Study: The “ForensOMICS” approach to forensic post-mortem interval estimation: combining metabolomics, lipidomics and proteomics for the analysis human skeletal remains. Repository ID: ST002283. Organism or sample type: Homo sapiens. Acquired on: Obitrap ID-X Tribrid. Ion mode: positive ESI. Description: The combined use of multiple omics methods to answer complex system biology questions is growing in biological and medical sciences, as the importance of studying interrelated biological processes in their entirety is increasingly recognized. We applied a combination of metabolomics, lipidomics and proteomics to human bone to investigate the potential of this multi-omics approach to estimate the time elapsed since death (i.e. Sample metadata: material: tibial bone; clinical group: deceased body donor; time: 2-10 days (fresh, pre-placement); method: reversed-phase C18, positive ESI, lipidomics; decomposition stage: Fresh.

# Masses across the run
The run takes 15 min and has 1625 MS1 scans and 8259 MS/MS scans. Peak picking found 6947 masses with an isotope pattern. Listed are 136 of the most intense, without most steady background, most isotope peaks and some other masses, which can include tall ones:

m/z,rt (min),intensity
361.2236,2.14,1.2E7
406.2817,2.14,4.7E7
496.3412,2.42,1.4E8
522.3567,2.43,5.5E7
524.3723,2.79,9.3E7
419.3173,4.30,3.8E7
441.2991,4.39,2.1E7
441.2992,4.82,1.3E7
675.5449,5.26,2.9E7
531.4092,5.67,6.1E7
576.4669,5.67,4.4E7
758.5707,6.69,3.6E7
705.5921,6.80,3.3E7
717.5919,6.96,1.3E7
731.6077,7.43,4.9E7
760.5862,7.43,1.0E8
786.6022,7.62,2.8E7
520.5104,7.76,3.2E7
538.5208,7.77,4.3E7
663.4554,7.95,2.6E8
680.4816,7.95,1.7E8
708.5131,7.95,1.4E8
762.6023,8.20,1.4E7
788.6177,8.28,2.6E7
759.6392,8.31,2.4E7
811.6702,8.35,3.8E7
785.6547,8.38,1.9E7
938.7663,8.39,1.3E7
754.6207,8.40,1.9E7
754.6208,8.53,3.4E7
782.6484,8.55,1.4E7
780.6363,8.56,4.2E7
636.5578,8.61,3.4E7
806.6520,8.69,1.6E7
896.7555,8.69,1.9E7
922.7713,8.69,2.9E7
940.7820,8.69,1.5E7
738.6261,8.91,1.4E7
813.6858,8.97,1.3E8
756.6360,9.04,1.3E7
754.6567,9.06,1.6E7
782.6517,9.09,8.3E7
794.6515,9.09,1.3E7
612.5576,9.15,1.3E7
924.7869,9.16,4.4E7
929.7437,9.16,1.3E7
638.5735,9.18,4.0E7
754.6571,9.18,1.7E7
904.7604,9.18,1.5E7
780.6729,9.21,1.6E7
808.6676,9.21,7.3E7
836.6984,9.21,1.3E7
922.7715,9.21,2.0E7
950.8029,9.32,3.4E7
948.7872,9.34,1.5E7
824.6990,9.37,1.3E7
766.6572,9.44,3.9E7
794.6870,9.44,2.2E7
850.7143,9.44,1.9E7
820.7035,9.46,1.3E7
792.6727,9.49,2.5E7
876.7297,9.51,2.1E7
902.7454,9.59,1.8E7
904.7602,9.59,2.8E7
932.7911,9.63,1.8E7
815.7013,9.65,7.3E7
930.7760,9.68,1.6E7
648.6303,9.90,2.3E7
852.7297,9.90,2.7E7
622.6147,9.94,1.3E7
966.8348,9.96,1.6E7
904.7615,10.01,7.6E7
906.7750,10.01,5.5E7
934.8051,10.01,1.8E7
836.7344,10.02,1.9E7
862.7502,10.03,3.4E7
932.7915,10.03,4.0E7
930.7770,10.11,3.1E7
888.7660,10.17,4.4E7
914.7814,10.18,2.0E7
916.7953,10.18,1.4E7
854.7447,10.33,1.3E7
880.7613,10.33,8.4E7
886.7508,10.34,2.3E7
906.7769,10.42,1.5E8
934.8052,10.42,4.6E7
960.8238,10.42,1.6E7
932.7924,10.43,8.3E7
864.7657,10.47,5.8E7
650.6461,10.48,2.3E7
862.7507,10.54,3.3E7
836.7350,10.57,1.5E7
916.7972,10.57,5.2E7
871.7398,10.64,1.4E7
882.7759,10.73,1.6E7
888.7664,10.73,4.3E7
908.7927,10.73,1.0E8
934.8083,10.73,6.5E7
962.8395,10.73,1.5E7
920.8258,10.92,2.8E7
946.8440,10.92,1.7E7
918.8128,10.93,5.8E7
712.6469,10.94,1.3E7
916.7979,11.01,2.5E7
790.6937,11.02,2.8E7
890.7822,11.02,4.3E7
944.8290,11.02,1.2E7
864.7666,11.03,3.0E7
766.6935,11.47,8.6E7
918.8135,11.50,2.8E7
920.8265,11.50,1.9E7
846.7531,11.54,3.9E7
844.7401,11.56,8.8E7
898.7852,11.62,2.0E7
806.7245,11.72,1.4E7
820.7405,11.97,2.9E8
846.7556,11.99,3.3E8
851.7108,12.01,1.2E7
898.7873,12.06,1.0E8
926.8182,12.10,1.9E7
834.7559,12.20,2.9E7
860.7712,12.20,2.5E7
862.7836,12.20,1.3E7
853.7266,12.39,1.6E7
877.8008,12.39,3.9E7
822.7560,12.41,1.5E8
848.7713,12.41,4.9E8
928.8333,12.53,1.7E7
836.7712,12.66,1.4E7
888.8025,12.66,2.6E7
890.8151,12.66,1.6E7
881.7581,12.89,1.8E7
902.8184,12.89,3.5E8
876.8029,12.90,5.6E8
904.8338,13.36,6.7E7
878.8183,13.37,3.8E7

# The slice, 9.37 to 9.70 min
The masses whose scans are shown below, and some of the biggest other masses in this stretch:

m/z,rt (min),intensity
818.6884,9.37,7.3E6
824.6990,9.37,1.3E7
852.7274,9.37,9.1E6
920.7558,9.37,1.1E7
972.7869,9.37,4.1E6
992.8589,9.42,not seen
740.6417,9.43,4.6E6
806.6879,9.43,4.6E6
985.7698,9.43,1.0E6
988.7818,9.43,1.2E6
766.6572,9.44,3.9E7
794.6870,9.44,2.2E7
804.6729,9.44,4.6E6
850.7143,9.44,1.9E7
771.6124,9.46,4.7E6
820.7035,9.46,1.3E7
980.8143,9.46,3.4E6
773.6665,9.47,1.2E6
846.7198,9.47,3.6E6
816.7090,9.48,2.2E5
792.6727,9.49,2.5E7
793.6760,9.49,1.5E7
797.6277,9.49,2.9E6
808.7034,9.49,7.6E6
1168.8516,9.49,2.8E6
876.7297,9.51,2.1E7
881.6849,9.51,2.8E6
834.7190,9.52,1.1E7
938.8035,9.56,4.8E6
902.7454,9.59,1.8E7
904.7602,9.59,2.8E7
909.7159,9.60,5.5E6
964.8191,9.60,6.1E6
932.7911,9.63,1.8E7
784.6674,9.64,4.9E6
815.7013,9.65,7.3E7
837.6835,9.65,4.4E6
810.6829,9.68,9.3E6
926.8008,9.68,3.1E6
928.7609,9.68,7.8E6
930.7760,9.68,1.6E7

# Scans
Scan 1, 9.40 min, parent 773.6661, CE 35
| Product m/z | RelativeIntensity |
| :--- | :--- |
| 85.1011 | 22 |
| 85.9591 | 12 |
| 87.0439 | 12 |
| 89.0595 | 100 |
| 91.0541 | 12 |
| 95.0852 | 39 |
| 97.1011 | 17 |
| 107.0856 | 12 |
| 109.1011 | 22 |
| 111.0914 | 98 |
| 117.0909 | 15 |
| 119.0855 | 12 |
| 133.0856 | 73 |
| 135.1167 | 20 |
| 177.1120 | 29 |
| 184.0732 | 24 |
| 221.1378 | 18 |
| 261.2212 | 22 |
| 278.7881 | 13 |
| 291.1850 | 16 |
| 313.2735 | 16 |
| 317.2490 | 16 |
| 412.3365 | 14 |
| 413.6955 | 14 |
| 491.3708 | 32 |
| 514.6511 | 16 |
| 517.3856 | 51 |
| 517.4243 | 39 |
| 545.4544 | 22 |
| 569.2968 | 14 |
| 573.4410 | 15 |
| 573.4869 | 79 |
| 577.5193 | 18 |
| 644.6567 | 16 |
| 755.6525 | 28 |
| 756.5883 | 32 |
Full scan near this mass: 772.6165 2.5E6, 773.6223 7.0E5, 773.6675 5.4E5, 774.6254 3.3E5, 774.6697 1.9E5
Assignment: Likely formula C49H88O6 ([M+H]+, ion C49H89O6+). Likely class: Glycerolipids. A better scan would help confirm this. The spectrum may be mixed.
Assigned peaks: 755.6525 C49H87O5+ (H2O lost) | 577.5193 C37H69O4+ (C12H20O2 lost) | 573.4869 C37H65O4+ | 545.4544 C35H61O4+ | 517.4243 C33H57O4+ | 317.2490 C21H33O2+ | 313.2735 C19H37O3+ | 261.2212 C18H29O+ | 135.1167 C10H15+ | 119.0855 C9H11+ | 117.0909 C6H13O2+ | 109.1011 C8H13+ | 107.0856 C8H11+ | 97.1011 C7H13+ | 95.0852 C7H11+ | 91.0541 C7H7+ | 87.0439 C4H7O2+ | 85.1011 C6H13+

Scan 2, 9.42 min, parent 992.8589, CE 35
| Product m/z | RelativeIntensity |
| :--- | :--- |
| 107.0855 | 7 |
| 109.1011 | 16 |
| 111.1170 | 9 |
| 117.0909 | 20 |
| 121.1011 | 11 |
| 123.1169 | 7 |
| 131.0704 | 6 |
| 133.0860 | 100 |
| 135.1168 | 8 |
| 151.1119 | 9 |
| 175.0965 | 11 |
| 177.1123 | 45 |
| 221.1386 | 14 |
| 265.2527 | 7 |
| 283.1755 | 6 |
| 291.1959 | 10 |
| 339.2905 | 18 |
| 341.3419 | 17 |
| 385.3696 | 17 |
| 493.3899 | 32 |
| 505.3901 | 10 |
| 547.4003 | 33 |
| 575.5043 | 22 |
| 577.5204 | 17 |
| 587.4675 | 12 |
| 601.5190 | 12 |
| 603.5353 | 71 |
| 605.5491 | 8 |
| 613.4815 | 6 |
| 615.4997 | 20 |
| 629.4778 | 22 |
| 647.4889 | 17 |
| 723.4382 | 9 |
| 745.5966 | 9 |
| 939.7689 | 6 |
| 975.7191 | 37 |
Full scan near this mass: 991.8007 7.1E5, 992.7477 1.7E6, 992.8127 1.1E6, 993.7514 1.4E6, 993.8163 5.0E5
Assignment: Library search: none. No confident formula. Fragments with one fitting formula: 151.1119 C10H15O+, 135.1168 C10H15+, 131.0704 C6H11O3+, 123.1169 C9H15+, 121.1011 C9H13+, 117.0909 C6H13O2+, 111.1170 C8H15+, 109.1011 C8H13+, 107.0855 C8H11+.

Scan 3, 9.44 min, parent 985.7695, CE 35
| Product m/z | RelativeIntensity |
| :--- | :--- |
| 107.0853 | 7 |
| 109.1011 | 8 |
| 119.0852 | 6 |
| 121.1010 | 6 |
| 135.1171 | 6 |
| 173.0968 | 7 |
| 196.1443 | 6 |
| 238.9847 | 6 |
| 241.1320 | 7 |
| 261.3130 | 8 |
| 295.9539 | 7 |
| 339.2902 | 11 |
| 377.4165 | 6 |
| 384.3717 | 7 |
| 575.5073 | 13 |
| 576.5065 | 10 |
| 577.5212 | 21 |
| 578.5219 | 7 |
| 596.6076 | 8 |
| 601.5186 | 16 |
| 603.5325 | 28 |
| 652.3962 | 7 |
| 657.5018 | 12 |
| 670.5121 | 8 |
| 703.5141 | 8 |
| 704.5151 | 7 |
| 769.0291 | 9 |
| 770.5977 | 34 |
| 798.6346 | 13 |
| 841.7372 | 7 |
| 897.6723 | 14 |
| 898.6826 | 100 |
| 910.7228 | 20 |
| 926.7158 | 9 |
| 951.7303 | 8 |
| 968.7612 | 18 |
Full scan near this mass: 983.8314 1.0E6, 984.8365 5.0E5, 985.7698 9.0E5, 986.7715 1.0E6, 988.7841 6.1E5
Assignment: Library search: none. No confident formula. Fragments with one fitting formula: 135.1171 C10H15+, 121.1010 C9H13+, 119.0852 C9H11+, 109.1011 C8H13+, 107.0853 C8H11+.

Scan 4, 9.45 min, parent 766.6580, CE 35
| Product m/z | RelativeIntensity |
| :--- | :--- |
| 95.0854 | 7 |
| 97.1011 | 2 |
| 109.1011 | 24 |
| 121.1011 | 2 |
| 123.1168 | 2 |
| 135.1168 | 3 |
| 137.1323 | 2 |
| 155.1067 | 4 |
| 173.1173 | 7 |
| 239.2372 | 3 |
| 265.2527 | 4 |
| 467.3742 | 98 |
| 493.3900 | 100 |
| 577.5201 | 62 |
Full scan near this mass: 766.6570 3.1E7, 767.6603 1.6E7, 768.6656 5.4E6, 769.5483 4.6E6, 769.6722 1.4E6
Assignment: Ion formula probably C46H88NO7+.
Assigned peaks: 577.5201 C37H69O4+ (C9H19NO3 lost) | 493.3900 C30H53O5+ | 467.3742 C28H51O5+ | 265.2527 C18H33O+ | 173.1173 C9H17O3+ | 109.1011 C8H13+ | 95.0854 C7H11+

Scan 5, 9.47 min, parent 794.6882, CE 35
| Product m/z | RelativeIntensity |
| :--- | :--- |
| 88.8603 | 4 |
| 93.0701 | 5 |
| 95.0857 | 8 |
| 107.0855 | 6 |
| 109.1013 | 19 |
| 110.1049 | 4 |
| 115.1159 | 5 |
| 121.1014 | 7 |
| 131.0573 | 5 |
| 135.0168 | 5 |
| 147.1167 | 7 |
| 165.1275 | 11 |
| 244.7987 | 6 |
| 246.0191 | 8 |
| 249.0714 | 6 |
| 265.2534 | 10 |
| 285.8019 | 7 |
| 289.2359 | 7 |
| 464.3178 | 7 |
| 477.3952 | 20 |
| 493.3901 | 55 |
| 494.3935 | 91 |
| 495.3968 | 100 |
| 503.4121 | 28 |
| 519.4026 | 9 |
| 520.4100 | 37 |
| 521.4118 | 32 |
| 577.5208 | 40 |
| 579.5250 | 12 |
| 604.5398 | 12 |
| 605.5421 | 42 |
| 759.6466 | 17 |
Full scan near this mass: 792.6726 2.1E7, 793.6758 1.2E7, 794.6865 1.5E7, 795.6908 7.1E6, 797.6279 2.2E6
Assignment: Ion formula probably C48H92NO7+.

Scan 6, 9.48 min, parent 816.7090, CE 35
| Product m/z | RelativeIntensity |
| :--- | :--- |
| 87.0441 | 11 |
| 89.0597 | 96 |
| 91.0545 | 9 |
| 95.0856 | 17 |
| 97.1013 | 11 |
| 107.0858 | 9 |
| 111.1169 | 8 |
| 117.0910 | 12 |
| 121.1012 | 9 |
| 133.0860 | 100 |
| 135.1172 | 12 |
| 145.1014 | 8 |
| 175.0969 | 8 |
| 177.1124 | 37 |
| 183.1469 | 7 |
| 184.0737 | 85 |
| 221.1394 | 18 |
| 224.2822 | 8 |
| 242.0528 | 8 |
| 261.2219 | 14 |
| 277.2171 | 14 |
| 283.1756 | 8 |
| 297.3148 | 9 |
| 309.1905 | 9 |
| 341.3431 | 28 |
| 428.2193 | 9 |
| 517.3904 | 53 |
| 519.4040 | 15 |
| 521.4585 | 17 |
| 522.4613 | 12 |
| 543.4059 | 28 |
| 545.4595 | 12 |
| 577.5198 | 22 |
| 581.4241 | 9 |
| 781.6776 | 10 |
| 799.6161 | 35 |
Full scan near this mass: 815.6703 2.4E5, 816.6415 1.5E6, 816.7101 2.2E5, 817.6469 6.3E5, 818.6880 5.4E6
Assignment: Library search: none. No confident formula. Fragments with one fitting formula: 145.1014 C11H13+, 135.1172 C10H15+, 121.1012 C9H13+, 117.0910 C6H13O2+, 111.1169 C8H15+, 107.0858 C8H11+, 97.1013 C7H13+, 95.0856 C7H11+, 91.0545 C7H7+, 89.0597 C4H9O2+, 87.0441 C4H7O2+. The spectrum may be mixed.

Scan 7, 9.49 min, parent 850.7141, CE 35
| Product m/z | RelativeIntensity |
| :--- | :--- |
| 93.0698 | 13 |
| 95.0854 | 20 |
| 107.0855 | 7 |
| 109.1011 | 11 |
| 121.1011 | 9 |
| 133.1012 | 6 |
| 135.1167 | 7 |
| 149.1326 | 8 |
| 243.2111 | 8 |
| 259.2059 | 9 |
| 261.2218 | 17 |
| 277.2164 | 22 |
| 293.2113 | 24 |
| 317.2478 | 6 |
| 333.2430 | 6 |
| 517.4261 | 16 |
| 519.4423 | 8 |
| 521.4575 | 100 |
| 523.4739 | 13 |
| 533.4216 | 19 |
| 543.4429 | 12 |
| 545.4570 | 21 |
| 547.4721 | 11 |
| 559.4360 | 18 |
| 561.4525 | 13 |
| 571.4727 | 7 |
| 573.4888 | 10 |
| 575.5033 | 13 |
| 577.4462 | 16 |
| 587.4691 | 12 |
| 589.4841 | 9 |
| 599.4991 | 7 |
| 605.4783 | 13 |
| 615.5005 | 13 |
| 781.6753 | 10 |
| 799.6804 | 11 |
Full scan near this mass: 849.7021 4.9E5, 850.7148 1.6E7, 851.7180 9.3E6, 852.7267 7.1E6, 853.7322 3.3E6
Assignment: Ion formula probably C51H96NO8+.
Assigned peaks: 605.4783 C37H65O6+ | 589.4841 C37H65O5+ | 577.4462 C35H61O6+ | 575.5033 C37H67O4+ | 573.4888 C37H65O4+ | 561.4525 C35H61O5+ | 547.4721 C35H63O4+ | 545.4570 C35H61O4+ | 533.4216 C33H57O5+ | 523.4739 C33H63O4+ | 521.4575 C33H61O4+ | 519.4423 C33H59O4+ | 517.4261 C33H57O4+ | 333.2430 C21H33O3+ | 317.2478 C21H33O2+ | 293.2113 C18H29O3+ | 277.2164 C18H29O2+ | 261.2218 C18H29O+ | 259.2059 C18H27O+ | 243.2111 C18H27+ | 149.1326 C11H17+ | 135.1167 C10H15+ | 121.1011 C9H13+ | 109.1011 C8H13+ | 107.0855 C8H11+ | 95.0854 C7H11+ | 93.0698 C7H9+

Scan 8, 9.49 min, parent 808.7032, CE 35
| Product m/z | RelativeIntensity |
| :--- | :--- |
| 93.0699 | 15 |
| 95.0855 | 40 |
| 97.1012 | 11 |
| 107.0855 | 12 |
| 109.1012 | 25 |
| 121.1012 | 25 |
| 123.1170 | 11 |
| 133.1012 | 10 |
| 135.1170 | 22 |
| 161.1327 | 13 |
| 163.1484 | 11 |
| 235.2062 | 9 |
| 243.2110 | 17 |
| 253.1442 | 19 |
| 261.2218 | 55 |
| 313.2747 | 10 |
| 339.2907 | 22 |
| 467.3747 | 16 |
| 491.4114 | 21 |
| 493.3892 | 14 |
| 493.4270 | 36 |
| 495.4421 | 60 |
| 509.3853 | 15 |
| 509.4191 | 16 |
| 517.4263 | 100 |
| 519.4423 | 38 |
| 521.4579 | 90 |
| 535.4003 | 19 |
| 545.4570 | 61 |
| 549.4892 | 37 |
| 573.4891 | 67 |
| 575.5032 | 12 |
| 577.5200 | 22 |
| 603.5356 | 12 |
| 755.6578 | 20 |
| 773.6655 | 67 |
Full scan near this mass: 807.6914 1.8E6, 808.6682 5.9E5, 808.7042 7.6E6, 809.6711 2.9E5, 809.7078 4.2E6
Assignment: Ion formula probably C49H94NO7+. Likely class: Glycerolipids.
Assigned peaks: 773.6655 C49H89O6+ (H2O + NH3 lost) | 755.6578 C49H87O5+ (2 H2O + NH3 lost) | 603.5356 C39H71O4+ | 577.5200 C37H69O4+ | 575.5032 C37H67O4+ | 549.4892 C35H65O4+ | 521.4579 C33H61O4+ | 519.4423 C33H59O4+ | 509.4191 C31H57O5+ | 509.3853 C30H53O6+ | 495.4421 C31H59O4+ | 493.4270 C31H57O4+ | 493.3892 C30H53O5+ | 491.4114 C31H55O4+ | 467.3747 C28H51O5+ | 339.2907 C21H39O3+ | 313.2747 C19H37O3+ | 261.2218 C18H29O+ | 253.1442 C14H21O4+ | 243.2110 C18H27+ | 235.2062 C16H27O+ | 163.1484 C12H19+ | 161.1327 C12H17+ | 135.1170 C10H15+ | 123.1170 C9H15+ | 121.1012 C9H13+ | 109.1012 C8H13+ | 107.0855 C8H11+ | 97.1012 C7H13+ | 95.0855 C7H11+ | 93.0699 C7H9+

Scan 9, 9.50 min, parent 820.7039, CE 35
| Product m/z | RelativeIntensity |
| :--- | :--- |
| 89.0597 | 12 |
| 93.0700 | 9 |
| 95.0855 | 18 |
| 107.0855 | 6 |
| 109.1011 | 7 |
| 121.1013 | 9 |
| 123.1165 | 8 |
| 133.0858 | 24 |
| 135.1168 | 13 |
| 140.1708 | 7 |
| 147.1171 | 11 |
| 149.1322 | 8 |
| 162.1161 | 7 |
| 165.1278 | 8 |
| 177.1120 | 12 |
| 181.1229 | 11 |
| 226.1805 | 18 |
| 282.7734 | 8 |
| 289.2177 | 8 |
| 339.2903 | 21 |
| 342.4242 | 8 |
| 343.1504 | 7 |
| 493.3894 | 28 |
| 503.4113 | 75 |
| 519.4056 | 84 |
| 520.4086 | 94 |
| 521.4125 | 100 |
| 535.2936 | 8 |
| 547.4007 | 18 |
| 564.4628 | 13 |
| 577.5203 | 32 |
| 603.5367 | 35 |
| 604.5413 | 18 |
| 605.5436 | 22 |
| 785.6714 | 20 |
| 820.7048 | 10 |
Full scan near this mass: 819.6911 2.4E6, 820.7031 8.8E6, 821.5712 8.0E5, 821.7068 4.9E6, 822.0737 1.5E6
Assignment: Ion formula probably C50H94NO7+. Likely class: Glycerolipids.
Assigned peaks: 820.7048 C50H94NO7+ precursor | 604.5413 C39H72O4+• | 603.5367 C39H71O4+ | 577.5203 C37H69O4+ | 564.4628 C34H62NO5+ | 519.4056 C32H55O5+ | 503.4113 C32H55O4+ | 493.3894 C30H53O5+ | 339.2903 C21H39O3+ | 226.1805 C13H24NO2+ | 181.1229 C11H17O2+ | 165.1278 C11H17O+ | 149.1322 C11H17+ | 147.1171 C11H15+ | 135.1168 C10H15+ | 123.1165 C9H15+ | 121.1013 C9H13+ | 109.1011 C8H13+ | 107.0855 C8H11+ | 95.0855 C7H11+ | 93.0700 C7H9+

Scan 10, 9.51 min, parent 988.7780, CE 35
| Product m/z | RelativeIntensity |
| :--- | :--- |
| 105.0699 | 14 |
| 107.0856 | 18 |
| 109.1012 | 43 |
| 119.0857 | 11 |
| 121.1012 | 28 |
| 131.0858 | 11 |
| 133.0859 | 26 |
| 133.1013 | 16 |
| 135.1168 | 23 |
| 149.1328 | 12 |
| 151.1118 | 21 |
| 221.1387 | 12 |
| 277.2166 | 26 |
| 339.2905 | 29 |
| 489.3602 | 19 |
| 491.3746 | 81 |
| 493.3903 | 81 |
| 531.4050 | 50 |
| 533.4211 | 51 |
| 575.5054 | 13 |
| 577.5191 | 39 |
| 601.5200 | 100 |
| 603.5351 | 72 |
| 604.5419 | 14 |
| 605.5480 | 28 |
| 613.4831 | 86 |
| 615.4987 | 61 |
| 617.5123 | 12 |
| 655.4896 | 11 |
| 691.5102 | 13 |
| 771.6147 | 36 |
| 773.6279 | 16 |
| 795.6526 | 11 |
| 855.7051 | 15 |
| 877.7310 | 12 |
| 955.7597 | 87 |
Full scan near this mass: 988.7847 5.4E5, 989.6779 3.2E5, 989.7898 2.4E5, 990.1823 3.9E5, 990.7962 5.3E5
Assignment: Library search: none. No confident formula. Fragments with one fitting formula: 151.1118 C10H15O+, 149.1328 C11H17+, 135.1168 C10H15+, 131.0858 C10H11+, 121.1012 C9H13+, 119.0857 C9H11+, 109.1012 C8H13+, 107.0856 C8H11+, 105.0699 C8H9+.

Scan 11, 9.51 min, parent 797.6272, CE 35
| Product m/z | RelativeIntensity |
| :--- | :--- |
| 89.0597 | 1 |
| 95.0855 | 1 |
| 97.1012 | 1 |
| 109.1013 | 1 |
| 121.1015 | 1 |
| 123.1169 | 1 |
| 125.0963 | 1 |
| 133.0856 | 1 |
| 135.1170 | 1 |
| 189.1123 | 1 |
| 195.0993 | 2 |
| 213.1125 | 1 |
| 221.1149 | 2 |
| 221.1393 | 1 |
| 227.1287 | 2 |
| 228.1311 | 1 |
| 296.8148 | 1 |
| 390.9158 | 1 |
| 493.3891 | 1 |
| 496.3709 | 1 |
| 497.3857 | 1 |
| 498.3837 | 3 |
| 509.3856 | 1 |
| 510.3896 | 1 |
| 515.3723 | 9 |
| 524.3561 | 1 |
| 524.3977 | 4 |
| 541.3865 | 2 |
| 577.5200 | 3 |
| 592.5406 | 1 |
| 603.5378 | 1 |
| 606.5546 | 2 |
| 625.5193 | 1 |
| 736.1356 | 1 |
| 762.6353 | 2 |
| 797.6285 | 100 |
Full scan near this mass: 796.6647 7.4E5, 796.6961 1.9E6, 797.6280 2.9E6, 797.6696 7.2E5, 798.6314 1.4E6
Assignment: Ion formula probably C48H86NaO7+.
Assigned peaks: 797.6285 C48H86NaO7+ precursor | 577.5200 C37H69O4+ | 541.3865 C32H54NaO5+ | 509.3856 C30H53O6+ | 497.3857 C29H53O6+ | 493.3891 C30H53O5+ | 227.1287 C12H19O4+ | 221.1149 C11H18NaO3+ | 213.1125 C11H17O4+ | 195.0993 C9H16NaO3+ | 189.1123 C9H17O4+ | 135.1170 C10H15+ | 125.0963 C8H13O+ | 123.1169 C9H15+ | 121.1015 C9H13+ | 109.1013 C8H13+ | 97.1012 C7H13+ | 95.0855 C7H11+

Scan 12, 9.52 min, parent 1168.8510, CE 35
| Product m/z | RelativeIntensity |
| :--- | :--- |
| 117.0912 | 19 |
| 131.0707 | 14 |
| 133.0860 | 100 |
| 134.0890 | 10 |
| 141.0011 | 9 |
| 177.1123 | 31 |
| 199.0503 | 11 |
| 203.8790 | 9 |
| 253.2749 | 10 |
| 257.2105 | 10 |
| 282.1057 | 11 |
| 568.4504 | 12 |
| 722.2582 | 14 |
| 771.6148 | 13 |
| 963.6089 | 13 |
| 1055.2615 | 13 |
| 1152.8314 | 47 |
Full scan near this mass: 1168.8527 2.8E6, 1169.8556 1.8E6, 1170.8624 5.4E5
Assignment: Tentatively CCCCCCCCCCCCCCCCCCOCCOCCOCCOCCOCCOCCOCCOCCOCCOCCOCCOCCOCCOCCOCCOCCOCCOCCOCCOCCO or a related isomer (C58H118O21, [M+NH4]+). A better scan would help confirm this.
Assigned peaks: 257.2105 C15H29O3+ | 131.0707 C6H11O3+ | 117.0912 C6H13O2+

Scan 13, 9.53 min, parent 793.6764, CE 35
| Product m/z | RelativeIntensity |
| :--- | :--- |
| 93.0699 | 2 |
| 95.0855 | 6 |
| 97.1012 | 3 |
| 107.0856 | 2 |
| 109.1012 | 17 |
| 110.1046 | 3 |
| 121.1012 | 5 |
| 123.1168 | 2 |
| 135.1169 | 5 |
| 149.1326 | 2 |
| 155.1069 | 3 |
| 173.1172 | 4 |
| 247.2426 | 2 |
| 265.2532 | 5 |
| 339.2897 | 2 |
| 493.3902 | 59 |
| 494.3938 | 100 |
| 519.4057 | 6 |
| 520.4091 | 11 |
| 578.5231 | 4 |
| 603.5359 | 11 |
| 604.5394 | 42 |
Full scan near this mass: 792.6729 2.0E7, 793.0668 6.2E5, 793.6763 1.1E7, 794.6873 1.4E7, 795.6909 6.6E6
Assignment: Composition C48H90NO7+; not identified further. What was isolated is the M+1 isotope of that ion.

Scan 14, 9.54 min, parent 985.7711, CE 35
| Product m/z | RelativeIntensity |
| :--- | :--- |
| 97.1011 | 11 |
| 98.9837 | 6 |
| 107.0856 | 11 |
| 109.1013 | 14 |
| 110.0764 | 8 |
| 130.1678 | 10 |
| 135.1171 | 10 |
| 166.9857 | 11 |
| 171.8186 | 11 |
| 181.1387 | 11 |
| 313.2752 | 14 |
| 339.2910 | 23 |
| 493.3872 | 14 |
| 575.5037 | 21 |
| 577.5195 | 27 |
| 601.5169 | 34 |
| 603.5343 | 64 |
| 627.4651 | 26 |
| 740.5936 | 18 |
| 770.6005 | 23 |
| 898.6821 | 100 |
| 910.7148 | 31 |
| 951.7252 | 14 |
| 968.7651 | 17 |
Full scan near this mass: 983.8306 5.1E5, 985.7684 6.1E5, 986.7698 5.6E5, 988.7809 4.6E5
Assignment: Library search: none. No confident formula. Fragments with one fitting formula: 135.1171 C10H15+, 109.1013 C8H13+, 107.0856 C8H11+, 97.1011 C7H13+.

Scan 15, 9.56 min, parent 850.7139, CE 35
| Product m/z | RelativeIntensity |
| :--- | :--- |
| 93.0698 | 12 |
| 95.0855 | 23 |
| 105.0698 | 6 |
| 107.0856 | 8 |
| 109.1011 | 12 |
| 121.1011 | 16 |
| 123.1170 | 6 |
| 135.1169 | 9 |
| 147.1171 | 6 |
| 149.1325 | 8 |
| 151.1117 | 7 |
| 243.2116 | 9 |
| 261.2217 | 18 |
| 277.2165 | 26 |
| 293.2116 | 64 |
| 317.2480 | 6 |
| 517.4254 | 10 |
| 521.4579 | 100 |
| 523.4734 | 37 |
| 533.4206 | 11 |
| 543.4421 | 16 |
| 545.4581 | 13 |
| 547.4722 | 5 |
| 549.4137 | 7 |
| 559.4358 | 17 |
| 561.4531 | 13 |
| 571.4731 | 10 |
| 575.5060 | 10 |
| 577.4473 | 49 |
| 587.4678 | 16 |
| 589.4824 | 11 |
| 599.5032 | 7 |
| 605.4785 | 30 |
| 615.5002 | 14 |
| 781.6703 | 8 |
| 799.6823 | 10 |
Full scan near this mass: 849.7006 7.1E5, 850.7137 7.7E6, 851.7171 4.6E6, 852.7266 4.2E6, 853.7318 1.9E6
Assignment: Ion formula probably C51H96NO8+.
Assigned peaks: 605.4785 C37H65O6+ | 589.4824 C37H65O5+ | 577.4473 C35H61O6+ | 575.5060 C37H67O4+ | 561.4531 C35H61O5+ | 549.4137 C33H57O6+ | 547.4722 C35H63O4+ | 545.4581 C35H61O4+ | 533.4206 C33H57O5+ | 523.4734 C33H63O4+ | 521.4579 C33H61O4+ | 517.4254 C33H57O4+ | 317.2480 C21H33O2+ | 293.2116 C18H29O3+ | 277.2165 C18H29O2+ | 261.2217 C18H29O+ | 243.2116 C18H27+ | 151.1117 C10H15O+ | 149.1325 C11H17+ | 147.1171 C11H15+ | 135.1169 C10H15+ | 123.1170 C9H15+ | 121.1011 C9H13+ | 109.1011 C8H13+ | 107.0856 C8H11+ | 105.0698 C8H9+ | 95.0855 C7H11+ | 93.0698 C7H9+

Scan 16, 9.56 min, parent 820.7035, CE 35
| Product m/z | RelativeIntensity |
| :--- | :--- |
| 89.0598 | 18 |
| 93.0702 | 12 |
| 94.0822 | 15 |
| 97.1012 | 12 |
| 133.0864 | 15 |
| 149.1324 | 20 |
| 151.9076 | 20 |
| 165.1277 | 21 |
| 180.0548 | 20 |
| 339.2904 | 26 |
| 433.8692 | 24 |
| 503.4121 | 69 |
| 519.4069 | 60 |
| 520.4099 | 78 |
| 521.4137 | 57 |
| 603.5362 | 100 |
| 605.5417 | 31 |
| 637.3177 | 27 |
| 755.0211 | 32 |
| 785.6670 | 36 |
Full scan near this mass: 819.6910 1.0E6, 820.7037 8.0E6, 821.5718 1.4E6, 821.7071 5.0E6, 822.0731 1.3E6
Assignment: Ion formula probably C50H94NO7+.

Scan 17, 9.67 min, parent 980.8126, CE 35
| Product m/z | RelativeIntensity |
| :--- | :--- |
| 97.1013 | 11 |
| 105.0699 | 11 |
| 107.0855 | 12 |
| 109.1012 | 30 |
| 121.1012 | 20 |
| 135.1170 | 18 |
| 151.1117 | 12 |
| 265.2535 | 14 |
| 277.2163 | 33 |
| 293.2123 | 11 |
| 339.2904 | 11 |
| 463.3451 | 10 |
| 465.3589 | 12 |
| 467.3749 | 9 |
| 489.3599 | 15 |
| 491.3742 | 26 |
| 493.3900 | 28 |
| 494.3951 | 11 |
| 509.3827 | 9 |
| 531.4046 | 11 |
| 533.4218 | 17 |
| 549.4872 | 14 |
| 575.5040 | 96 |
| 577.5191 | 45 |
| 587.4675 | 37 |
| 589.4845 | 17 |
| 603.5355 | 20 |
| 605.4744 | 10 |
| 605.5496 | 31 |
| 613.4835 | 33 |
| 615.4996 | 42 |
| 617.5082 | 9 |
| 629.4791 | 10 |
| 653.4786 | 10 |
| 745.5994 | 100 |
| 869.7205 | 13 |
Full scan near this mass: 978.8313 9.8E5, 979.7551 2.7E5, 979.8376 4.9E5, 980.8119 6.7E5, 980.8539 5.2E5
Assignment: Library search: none. No confident formula. Fragments with one fitting formula: 151.1117 C10H15O+, 135.1170 C10H15+, 121.1012 C9H13+, 109.1012 C8H13+, 107.0855 C8H11+, 105.0699 C8H9+, 97.1013 C7H13+.

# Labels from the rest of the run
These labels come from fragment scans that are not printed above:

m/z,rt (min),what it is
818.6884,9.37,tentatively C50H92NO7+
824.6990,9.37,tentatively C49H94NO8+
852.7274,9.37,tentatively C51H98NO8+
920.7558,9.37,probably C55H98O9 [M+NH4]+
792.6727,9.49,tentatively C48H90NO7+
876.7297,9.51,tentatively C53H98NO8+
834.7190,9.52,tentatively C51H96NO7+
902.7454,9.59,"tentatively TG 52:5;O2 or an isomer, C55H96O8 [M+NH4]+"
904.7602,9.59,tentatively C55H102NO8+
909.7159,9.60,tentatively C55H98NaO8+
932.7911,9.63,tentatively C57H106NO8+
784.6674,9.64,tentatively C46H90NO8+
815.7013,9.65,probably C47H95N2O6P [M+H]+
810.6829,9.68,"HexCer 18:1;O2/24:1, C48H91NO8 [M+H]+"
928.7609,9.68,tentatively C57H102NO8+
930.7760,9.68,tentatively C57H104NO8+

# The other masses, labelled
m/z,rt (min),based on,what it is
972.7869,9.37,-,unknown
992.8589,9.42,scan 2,unknown
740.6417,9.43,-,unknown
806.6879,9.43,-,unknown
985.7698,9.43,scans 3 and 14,unknown
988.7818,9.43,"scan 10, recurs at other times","unknown (perhaps background, or a peak's tail)"
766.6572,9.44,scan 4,tentatively C46H88NO7+
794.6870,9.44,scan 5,tentatively C48H92NO7+
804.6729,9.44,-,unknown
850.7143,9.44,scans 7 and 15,tentatively C51H96NO8+
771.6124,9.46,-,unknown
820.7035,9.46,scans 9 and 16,tentatively C50H94NO7+
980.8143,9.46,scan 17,unknown
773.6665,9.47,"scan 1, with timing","C49H89O6+, probably an in-source fragment of the molecule that gives 808.7034 (tentatively C49H94NO7+)"
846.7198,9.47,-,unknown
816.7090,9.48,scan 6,unknown
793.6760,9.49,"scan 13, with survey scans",probably an isotope peak of 792.6727
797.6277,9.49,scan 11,tentatively C48H86NaO7+
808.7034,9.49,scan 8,tentatively C49H94NO7+
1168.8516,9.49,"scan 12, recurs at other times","tentatively CCCCCCCCCCCCCCCCCCOCCOCCOCCOCCOCCOCCOCCOCCOCCOCCOCCOCCOCCOCCOCCOCCOCCOCCOCCOCCO or an isomer, C58H118O21 [M+NH4]+, usually a lab contaminant (perhaps background, or a peak's tail)"
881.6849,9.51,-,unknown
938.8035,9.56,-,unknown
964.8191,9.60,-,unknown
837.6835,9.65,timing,probably [M+Na]+ of the molecule that gives 815.7013 (C47H95N2O6P)
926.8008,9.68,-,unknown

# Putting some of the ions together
- At 9.65 min, 2 masses probably come from one molecule, C47H95N2O6P: 815.7013 [M+H]+ and 837.6835 [M+Na]+.